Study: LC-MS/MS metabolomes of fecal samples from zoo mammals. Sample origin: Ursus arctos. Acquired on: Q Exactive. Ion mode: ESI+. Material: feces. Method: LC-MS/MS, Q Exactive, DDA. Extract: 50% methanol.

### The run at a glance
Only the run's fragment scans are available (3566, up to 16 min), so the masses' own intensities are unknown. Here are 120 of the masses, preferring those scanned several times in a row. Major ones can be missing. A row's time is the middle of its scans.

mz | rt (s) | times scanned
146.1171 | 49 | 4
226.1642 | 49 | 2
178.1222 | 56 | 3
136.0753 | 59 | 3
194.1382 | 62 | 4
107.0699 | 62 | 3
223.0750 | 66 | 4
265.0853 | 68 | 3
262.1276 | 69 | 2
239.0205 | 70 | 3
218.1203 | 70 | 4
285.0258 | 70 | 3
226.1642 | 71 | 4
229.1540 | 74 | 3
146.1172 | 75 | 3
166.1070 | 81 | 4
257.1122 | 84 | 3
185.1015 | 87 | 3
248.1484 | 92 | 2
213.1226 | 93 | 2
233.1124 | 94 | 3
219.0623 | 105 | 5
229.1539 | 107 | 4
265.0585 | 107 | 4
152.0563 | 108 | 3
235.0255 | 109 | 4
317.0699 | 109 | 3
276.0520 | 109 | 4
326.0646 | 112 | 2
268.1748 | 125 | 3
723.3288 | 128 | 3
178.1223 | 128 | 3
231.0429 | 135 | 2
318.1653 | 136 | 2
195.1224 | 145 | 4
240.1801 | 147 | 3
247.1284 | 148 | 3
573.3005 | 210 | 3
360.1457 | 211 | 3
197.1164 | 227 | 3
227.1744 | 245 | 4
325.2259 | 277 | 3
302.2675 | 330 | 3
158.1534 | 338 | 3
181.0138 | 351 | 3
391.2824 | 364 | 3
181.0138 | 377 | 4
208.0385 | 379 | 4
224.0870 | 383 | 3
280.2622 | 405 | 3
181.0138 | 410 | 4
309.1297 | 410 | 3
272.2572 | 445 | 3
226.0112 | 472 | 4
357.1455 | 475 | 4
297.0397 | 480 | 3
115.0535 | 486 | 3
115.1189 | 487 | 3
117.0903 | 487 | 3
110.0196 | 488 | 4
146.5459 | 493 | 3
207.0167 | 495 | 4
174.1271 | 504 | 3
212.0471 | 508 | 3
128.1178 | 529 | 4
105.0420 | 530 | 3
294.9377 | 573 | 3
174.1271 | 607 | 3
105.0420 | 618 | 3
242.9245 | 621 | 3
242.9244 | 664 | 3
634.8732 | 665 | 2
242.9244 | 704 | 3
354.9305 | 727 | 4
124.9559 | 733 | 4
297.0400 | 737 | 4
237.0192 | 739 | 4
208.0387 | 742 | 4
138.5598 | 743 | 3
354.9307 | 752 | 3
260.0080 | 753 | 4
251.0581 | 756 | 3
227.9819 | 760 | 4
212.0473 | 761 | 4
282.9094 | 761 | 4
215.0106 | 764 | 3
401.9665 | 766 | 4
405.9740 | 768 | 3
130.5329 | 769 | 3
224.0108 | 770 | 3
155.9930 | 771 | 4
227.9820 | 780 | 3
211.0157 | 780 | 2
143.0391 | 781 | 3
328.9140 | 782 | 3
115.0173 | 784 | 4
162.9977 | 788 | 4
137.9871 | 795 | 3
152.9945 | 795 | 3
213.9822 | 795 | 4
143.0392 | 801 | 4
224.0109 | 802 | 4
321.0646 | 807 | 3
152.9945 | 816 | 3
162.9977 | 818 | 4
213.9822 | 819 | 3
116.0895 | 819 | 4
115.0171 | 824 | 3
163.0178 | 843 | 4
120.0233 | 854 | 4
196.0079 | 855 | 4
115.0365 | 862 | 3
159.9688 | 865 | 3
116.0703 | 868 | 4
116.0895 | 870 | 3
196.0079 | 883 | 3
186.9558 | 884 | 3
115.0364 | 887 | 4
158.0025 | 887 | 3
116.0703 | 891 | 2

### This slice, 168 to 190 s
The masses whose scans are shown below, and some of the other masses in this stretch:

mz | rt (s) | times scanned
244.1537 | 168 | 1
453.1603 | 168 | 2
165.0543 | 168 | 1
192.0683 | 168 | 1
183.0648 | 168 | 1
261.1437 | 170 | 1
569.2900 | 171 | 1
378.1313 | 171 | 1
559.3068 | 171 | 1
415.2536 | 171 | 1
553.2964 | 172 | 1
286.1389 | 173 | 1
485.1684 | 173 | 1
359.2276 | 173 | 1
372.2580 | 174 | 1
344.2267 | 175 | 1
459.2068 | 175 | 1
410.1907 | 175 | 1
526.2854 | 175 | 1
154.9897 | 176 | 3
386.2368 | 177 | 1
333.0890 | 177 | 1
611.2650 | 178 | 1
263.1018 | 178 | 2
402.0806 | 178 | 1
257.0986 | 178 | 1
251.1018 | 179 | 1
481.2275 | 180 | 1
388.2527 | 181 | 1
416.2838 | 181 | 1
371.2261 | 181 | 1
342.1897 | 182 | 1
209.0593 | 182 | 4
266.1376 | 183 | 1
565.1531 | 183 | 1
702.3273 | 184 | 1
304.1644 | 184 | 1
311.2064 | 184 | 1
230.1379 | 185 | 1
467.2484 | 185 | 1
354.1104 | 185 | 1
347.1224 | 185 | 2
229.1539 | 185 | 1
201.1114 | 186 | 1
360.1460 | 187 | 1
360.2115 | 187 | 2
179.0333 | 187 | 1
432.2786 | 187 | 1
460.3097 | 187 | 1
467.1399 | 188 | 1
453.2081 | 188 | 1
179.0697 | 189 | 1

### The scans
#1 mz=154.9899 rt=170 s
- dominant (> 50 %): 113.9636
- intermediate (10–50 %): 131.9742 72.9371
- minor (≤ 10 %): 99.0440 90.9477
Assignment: Likely inorganic or metal-containing ion.

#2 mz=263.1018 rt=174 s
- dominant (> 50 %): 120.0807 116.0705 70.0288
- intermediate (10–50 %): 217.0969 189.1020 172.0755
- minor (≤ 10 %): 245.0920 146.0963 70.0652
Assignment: Ion C13H15N2O4+, likely [M+H]+ of C13H14N2O4; structure open.
Possible structures (probability):
  O=C(O)CC1NC(=O)C(Cc2ccccc2)NC1=O as [M+H]+: 33%
  5-benzyl-1-methyl-3,6-dioxopiperazine-2-carboxylic acid, CN1C(=O)C(Cc2ccccc2)NC(=O)C1C(=O)O as [M+H]+: 6%
  Asp-Phe, NC(CC(=O)O)C(=O)NC(Cc1ccccc1)C(=O)O as [M+H-H2O]+: 6%
  6-amino-3-benzyl-1,4-oxazocane-2,5,8-trione, NC1CC(=O)OC(=O)C(Cc2ccccc2)NC1=O as [M+H]+: 5%
  other: 50%
Annotated peaks:
  245.0920: C13H13N2O3+
  217.0969: C12H13N2O2+
  189.1020: C11H13N2O+
  172.0755: C11H10NO+
  146.0963: C10H12N+
  120.0807: C8H10N+
  116.0705: C5H10NO2+
  70.0652: C4H8N+
  70.0288: C3H4NO+

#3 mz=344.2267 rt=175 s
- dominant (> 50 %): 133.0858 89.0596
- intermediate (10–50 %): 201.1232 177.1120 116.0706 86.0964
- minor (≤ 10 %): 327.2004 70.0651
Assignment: Ion formula C14H34NO8+; adduct and structure open.
Annotated peaks:
  327.2004: C14H31O8+
  177.1120: C8H17O4+
  133.0858: C6H13O3+
  89.0596: C4H9O2+

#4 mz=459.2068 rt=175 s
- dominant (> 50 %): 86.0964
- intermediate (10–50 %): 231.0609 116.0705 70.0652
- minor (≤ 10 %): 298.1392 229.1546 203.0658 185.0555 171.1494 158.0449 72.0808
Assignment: Ion C19H31N4O9+, likely [M+H]+ of C19H30N4O9; structure open.
Possible structures for C19H30N4O9 [M+H]+ (probability):
  CC(C)CC(NC(=O)C(CC(=O)O)NC(=O)C(N)CC(=O)O)C(=O)N1CCCC1C(=O)O (in silico): 5%
  CCC(C)C(NC(=O)C(CC(=O)O)NC(=O)C(N)CC(=O)O)C(=O)N1CCCC1C(=O)O (in silico): 5%
  other: 90%
Annotated peaks:
  298.1392: C13H20N3O5+
  231.0609: C8H11N2O6+
  229.1546: C11H21N2O3+
  203.0658: C7H11N2O5+
  185.0555: C7H9N2O4+
  171.1494: C9H19N2O+
  158.0449: C6H8NO4+
  116.0705: C5H10NO2+
  86.0964: C5H12N+
  72.0808: C4H10N+
  70.0652: C4H8N+

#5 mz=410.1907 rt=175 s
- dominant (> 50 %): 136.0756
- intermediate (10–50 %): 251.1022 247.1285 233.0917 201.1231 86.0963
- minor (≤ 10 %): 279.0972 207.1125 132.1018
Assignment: [M+H]+ of C19H27N3O7; a weak lead is Tyr-Ile-Asp, CCC(C)C(NC(=O)C(N)Cc1ccc(O)cc1)C(=O)NC(CC(=O)O)C(=O)O or something close to it.
Annotated peaks:
  279.0972: C13H15N2O5+
  251.1022: C12H15N2O4+
  247.1285: C10H19N2O5+
  233.0917: C12H13N2O3+
  207.1125: C11H15N2O2+
  201.1231: C9H17N2O3+
  136.0756: C8H10NO+
  132.1018: C6H14NO2+
  86.0963: C5H12N+

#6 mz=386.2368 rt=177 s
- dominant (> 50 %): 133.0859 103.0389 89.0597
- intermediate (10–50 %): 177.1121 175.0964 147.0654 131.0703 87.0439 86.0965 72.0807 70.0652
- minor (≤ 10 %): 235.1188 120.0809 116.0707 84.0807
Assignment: Ion formula C16H36NO9+; adduct and structure open.
Annotated peaks:
  177.1121: C8H17O4+
  175.0964: C8H15O4+
  147.0654: C6H11O4+
  133.0859: C6H13O3+
  131.0703: C6H11O3+
  103.0389: C4H7O3+
  89.0597: C4H9O2+
  87.0439: C4H7O2+

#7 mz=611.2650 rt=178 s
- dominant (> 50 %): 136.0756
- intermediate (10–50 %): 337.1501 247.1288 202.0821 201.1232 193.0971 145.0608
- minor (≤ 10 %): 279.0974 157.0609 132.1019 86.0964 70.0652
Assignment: Low-mass fragments fit 145.0608 C5H9N2O3+, 136.0756 C8H10NO+, 86.0964 C5H12N+, 70.0652 C4H8N+.

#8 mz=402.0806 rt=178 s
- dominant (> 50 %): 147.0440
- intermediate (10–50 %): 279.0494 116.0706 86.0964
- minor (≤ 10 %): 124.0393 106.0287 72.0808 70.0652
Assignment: Ion formula C19H16NO9+; adduct and structure open.
Annotated peaks:
  279.0494: C13H11O7+
  147.0440: C9H7O2+
  124.0393: C6H6NO2+
  106.0287: C6H4NO+
  70.0652: C4H8N+

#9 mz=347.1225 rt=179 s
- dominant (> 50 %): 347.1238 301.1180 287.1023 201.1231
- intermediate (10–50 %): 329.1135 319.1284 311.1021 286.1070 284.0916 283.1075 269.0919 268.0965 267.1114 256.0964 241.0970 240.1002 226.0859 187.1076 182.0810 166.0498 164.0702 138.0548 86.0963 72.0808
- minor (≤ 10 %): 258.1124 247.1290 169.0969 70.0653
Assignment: Ion C17H19N2O6+, likely [M+H]+ of C17H18N2O6; structure open.
Possible structures for C17H18N2O6 [M+H]+ (probability):
  O=Cc1cc(CCC(=O)O)c(Cc2[nH]c(C=O)cc2CCC(=O)O)[nH]1: 20%
  other: 80%
Annotated peaks:
  347.1238: C17H19N2O6+ (precursor)
  329.1135: C17H17N2O5+
  319.1284: C16H19N2O5+
  311.1021: C17H15N2O4+
  301.1180: C16H17N2O4+
  287.1023: C15H15N2O4+
  286.1070: C16H16NO4+
  284.0916: C16H14NO4+
  283.1075: C16H15N2O3+
  269.0919: C15H13N2O3+
  268.0965: C16H14NO3+
  258.1124: C15H16NO3+
  256.0964: C15H14NO3+
  241.0970: C14H13N2O2+
  226.0859: C14H12NO2+
  182.0810: C9H12NO3+
  169.0969: C8H13N2O2+
  166.0498: C8H8NO3+
  164.0702: C9H10NO2+
  138.0548: C7H8NO2+
  86.0963: C5H12N+
  72.0808: C4H10N+
  70.0653: C4H8N+

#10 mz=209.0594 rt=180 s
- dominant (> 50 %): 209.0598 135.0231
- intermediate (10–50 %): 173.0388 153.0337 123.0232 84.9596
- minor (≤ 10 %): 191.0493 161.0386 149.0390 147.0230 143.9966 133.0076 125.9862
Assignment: The ion is best explained as C14H9O2+.

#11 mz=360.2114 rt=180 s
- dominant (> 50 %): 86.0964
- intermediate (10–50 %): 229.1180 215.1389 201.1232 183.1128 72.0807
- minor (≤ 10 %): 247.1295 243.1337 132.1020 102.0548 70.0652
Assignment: Level 3: related to the [M+H]+ ion of Leu-Glu, CC(C)CC(N)C(=O)NC(CCC(=O)O)C(=O)O, with +C5H9NO (+99.0684 Da). So [M+H]+ of C16H29N3O6. The link is tentative.
Annotated peaks:
  247.1295: C10H19N2O5+
  243.1337: C11H19N2O4+
  229.1180: C10H17N2O4+
  215.1389: C10H19N2O3+
  201.1232: C9H17N2O3+
  183.1128: C9H15N2O2+
  102.0548: C4H8NO2+
  86.0964: C5H12N+
  72.0807: C4H10N+
  70.0652: C4H8N+

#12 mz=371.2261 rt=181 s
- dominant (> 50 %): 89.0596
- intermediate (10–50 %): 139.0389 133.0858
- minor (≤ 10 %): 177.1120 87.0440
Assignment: [M+H]+ of C16H34O9: Octaethylene glycol, OCCOCCOCCOCCOCCOCCOCCOCCO.
Possible structures for C16H34O9 [M+H]+ (probability):
  Octaethylene glycol, OCCOCCOCCOCCOCCOCCOCCOCCO: 91%
  other: 9%
Annotated peaks:
  177.1120: C8H17O4+
  139.0389: C7H7O3+
  133.0858: C6H13O3+
  89.0596: C4H9O2+
  87.0440: C4H7O2+

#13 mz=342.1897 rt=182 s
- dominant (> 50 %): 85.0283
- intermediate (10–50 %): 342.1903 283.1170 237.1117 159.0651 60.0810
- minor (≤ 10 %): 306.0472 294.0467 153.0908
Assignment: Level 3: CAR 10:3;O2 | C17H27NO6 | [M+H]+. The places of the oxygens and of any double bond are not determined.
Annotated peaks:
  342.1903: C17H28NO6+ (precursor)
  283.1170: C14H19O6+
  237.1117: C13H17O4+
  159.0651: C7H11O4+
  153.0908: C9H13O2+
  85.0283: C4H5O2+
  60.0810: C3H10N+

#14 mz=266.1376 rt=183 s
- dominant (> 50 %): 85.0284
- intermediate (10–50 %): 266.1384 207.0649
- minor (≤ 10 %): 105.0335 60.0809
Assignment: [M]+, C14H20NO4, C[N+](C)(C)CC(CC(=O)O)OC(=O)c1ccccc1, Benzoyl-carnitine [level 2].
Annotated peaks:
  266.1384: C14H20NO4+ (precursor)
  207.0649: C11H11O4+
  105.0335: C7H5O+ benzoyl
  85.0284: C4H5O2+ acylcarnitine marker
  60.0809: C3H10N+ protonated trimethylamine

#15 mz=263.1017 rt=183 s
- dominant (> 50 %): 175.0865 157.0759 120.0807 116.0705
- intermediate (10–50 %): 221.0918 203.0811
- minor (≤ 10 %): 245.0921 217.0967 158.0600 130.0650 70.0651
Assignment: Ion formula C13H15N2O4+; adduct and structure open.
Annotated peaks:
  245.0921: C13H13N2O3+
  221.0918: C11H13N2O3+
  217.0967: C12H13N2O2+
  203.0811: C11H11N2O2+
  175.0865: C10H11N2O+
  158.0600: C10H8NO+
  157.0759: C10H9N2+
  130.0650: C9H8N+
  120.0807: C8H10N+
  116.0705: C5H10NO2+
  70.0651: C4H8N+

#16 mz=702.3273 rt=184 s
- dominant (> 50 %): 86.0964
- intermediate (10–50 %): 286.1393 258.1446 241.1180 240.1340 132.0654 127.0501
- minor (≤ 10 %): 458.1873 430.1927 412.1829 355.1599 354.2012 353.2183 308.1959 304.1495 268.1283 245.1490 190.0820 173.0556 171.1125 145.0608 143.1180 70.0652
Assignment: Ion C29H48N7O13+, likely [M+H]+ of C29H47N7O13; structure open.
Annotated peaks:
  412.1829: C17H26N5O7+
  354.2012: C17H28N3O5+
  353.2183: C17H29N4O4+
  308.1959: C16H26N3O3+
  304.1495: C12H22N3O6+
  286.1393: C12H20N3O5+
  268.1283: C12H18N3O4+
  258.1446: C11H20N3O4+
  245.1490: C11H21N2O4+
  241.1180: C11H17N2O4+
  240.1340: C11H18N3O3+
  190.0820: C6H12N3O4+
  173.0556: C6H9N2O4+
  171.1125: C8H15N2O2+
  145.0608: C5H9N2O3+
  143.1180: C7H15N2O+
  132.0654: C5H10NO3+
  127.0501: C5H7N2O2+
  86.0964: C5H12N+
  70.0652: C4H8N+

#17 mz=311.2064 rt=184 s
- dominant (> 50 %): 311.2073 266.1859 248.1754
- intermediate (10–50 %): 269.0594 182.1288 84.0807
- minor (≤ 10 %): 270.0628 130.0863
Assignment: Ion C15H27N4O3+, likely [M+H]+ of C15H26N4O3; structure open. Likely class: Carboxylic acids and derivatives.
Annotated peaks:
  311.2073: C15H27N4O3+ (precursor)
  266.1859: C14H24N3O2+
  248.1754: C14H22N3O+
  182.1288: C9H16N3O+
  130.0863: C6H12NO2+
  84.0807: C5H10N+

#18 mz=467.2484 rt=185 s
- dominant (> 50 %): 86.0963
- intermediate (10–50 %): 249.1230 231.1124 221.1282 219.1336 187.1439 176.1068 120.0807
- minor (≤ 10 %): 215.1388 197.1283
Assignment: Ion formula C22H35N4O7+; adduct and structure open.
Annotated peaks:
  249.1230: C13H17N2O3+
  231.1124: C13H15N2O2+
  221.1282: C12H17N2O2+
  219.1336: C9H19N2O4+
  215.1388: C10H19N2O3+
  197.1283: C10H17N2O2+
  187.1439: C9H19N2O2+
  176.1068: C11H14NO+
  120.0807: C8H10N+
  86.0963: C5H12N+

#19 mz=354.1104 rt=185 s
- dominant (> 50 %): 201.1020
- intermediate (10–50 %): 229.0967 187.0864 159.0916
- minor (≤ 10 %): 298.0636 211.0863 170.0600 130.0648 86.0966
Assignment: Ion C15H20N3O5S+, likely [M+H]+ of C15H19N3O5S; structure open. Likely class: Carboxylic acids and derivatives.
Possible structures for C15H19N3O5S [M+H]+ (probability):
  CC(=O)NC(Cc1c[nH]c2ccccc12)C(=O)NCCS(=O)(=O)O (in silico): 21%
  other: 79%
Annotated peaks:
  229.0967: C13H13N2O2+
  211.0863: C13H11N2O+
  201.1020: C12H13N2O+
  187.0864: C11H11N2O+
  159.0916: C10H11N2+
  130.0648: C9H8N+
  86.0966: C5H12N+

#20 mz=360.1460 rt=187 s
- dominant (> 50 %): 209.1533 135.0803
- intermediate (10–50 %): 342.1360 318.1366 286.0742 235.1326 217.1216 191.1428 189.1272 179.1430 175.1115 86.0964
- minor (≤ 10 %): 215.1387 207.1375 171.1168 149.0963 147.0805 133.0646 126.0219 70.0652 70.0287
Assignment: Ion formula C16H26NO6S+; adduct and structure open.
Annotated peaks:
  342.1360: C16H24NO5S+
  318.1366: C14H24NO5S+
  286.0742: C12H16NO5S+
  235.1326: C14H19O3+
  217.1216: C14H17O2+
  209.1533: C13H21O2+
  207.1375: C13H19O2+
  191.1428: C13H19O+
  189.1272: C13H17O+
  179.1430: C12H19O+
  175.1115: C12H15O+
  171.1168: C13H15+
  149.0963: C10H13O+
  147.0805: C10H11O+
  135.0803: C9H11O+
  133.0646: C9H9O+
  126.0219: C2H8NO3S+
  86.0964: C5H12N+
  70.0652: C4H8N+
  70.0287: C3H4NO+

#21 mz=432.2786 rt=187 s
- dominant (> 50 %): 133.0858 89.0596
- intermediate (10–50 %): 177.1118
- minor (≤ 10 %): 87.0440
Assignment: Likely Nonaethylene glycol, OCCOCCOCCOCCOCCOCCOCCOCCOCCO (C18H38O10, [M+NH4]+).
Possible structures for C18H38O10 [M+NH4]+ (probability):
  Nonaethylene glycol, OCCOCCOCCOCCOCCOCCOCCOCCOCCO: 87%
  other: 13%
Annotated peaks:
  177.1118: C8H17O4+
  133.0858: C6H13O3+
  89.0596: C4H9O2+
  87.0440: C4H7O2+

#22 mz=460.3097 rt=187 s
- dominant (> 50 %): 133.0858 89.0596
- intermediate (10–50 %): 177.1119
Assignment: Ion C20H46NO10+, likely [M+NH4]+ of C20H42O10; structure open. Likely class: Organooxygen compounds.
Possible structures for C20H42O10 [M+NH4]+ (probability):
  OCCOCCOCCOCCOCCCCOCCOCCOCCOCCO: 48%
  PEG-10EO, CCOCCOCCOCCOCCOCCOCCOCCOCCOCCO: 8%
  other: 44%
Annotated peaks:
  177.1119: C8H17O4+
  133.0858: C6H13O3+
  89.0596: C4H9O2+

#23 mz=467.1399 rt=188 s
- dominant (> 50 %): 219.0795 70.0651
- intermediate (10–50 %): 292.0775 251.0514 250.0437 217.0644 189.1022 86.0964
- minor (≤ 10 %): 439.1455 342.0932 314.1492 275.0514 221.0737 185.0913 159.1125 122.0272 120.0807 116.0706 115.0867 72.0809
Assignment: Ion C20H27N4O5S2+, likely [M+H]+ of C20H26N4O5S2; structure open.
Possible structures for C20H26N4O5S2 [M+H]+ (probability):
  NC1CSSCC(C(=O)O)NC(=O)C2CCCN2C(=O)C(Cc2ccccc2)NC1=O (in silico): 16%
  other: 84%
Annotated peaks:
  439.1455: C19H27N4O4S2+
  342.0932: C14H20N3O3S2+
  314.1492: C17H20N3O3+
  292.0775: C10H18N3O3S2+
  250.0437: C14H8N3S+
  221.0737: C11H13N2OS+
  189.1022: C11H13N2O+
  185.0913: C8H13N2O3+
  159.1125: C7H15N2O2+
  122.0272: C3H8NO2S+
  120.0807: C8H10N+
  116.0706: C5H10NO2+
  115.0867: C5H11N2O+
  86.0964: C5H12N+
  72.0809: C4H10N+
  70.0651: C4H8N+

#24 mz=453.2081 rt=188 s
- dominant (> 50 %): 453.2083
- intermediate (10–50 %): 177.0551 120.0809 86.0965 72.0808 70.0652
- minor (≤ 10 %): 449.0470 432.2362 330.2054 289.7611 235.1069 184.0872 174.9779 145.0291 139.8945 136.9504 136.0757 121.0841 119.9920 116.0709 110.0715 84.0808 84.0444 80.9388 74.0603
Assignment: Comes out with scan 21, and together they fit one molecule, C18H38O10, as [M+NH4]+ there and [M+K]+ here. Going by this scan only: Low-mass fragments fit 136.0757 C8H10NO+, 120.0809 C8H10N+, 116.0709 C5H10NO2+, 110.0715 C5H8N3+, 86.0965 C5H12N+, 84.0808 C5H10N+, 84.0444 C4H6NO+, 74.0603 C3H8NO+, 72.0808 C4H10N+, 70.0652 C4H8N+.

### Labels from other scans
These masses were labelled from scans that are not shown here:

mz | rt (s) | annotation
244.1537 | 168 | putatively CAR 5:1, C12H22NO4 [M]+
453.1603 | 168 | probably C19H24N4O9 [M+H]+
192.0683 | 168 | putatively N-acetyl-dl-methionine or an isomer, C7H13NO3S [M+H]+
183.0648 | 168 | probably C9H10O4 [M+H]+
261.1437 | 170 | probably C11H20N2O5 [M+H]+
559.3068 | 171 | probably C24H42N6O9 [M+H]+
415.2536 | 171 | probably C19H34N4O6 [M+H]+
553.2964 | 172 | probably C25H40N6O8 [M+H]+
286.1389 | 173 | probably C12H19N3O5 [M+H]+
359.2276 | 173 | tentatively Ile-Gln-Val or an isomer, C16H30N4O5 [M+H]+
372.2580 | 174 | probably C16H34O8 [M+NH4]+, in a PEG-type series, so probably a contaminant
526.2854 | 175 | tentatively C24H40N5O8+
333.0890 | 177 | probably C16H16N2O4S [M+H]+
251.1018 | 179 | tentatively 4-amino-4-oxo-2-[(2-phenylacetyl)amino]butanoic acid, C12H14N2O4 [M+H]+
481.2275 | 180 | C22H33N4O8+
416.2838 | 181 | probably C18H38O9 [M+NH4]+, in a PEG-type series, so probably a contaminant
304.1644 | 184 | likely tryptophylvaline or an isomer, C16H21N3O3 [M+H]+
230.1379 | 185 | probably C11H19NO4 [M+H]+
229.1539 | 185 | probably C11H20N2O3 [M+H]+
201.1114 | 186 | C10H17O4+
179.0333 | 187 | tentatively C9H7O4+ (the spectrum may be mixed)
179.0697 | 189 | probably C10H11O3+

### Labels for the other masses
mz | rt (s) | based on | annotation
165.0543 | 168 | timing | probably [M+H-H2O]+ of the molecule that gives 183.0648 (C9H10O4)
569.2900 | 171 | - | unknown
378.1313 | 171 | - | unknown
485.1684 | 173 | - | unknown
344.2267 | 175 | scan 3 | C14H34NO8+
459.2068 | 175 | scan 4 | probably C19H30N4O9 [M+H]+
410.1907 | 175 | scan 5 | tentatively Tyr-Ile-Asp or an isomer, C19H27N3O7 [M+H]+
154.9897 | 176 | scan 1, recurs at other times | probably an inorganic or metal-containing ion (perhaps background, or a peak's tail)
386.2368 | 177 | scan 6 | C16H36NO9+
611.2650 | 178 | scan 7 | unknown
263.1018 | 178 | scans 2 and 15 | probably C13H14N2O4 [M+H]+
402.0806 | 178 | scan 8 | C19H16NO9+
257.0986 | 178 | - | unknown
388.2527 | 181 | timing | probably [M+NH4]+ of the molecule that gives 371.2261 (Octaethylene glycol), usually a lab contaminant
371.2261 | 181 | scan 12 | Octaethylene glycol, C16H34O9 [M+H]+, usually a lab contaminant
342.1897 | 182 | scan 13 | CAR 10:3;O2, C17H27NO6 [M+H]+
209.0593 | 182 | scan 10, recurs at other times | C14H9O2+ (perhaps background, or a peak's tail)
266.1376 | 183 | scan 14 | putatively Benzoyl-carnitine, C14H20NO4 [M]+
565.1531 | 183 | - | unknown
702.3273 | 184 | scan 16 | probably C29H47N7O13 [M+H]+
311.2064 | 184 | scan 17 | probably C15H26N4O3 [M+H]+
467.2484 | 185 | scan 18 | C22H35N4O7+
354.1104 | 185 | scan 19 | probably C15H19N3O5S [M+H]+
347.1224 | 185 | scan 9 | probably C17H18N2O6 [M+H]+
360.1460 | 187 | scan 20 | C16H26NO6S+
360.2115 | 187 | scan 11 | probably C16H29N3O6 [M+H]+
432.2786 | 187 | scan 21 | likely Nonaethylene glycol, C18H38O10 [M+NH4]+, usually a lab contaminant
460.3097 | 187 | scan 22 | probably C20H42O10 [M+NH4]+, in a PEG-type series, so probably a contaminant
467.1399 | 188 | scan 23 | probably C20H26N4O5S2 [M+H]+
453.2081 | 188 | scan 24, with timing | probably [M+K]+ of the molecule that gives 432.2786 (likely Nonaethylene glycol), usually a lab contaminant

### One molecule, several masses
- At 168 s, 2 masses probably come from one molecule, C9H10O4: 183.0648 [M+H]+ and 165.0543 [M+H-H2O]+.
- At 181 s, 2 masses probably come from one molecule, Octaethylene glycol (C16H34O9), usually a lab contaminant: 371.2261 [M+H]+ and 388.2527 [M+NH4]+.
- At 187 s, 2 masses probably come from one molecule, likely Nonaethylene glycol (C18H38O10), usually a lab contaminant: 432.2786 [M+NH4]+ and 453.2081 [M+K]+.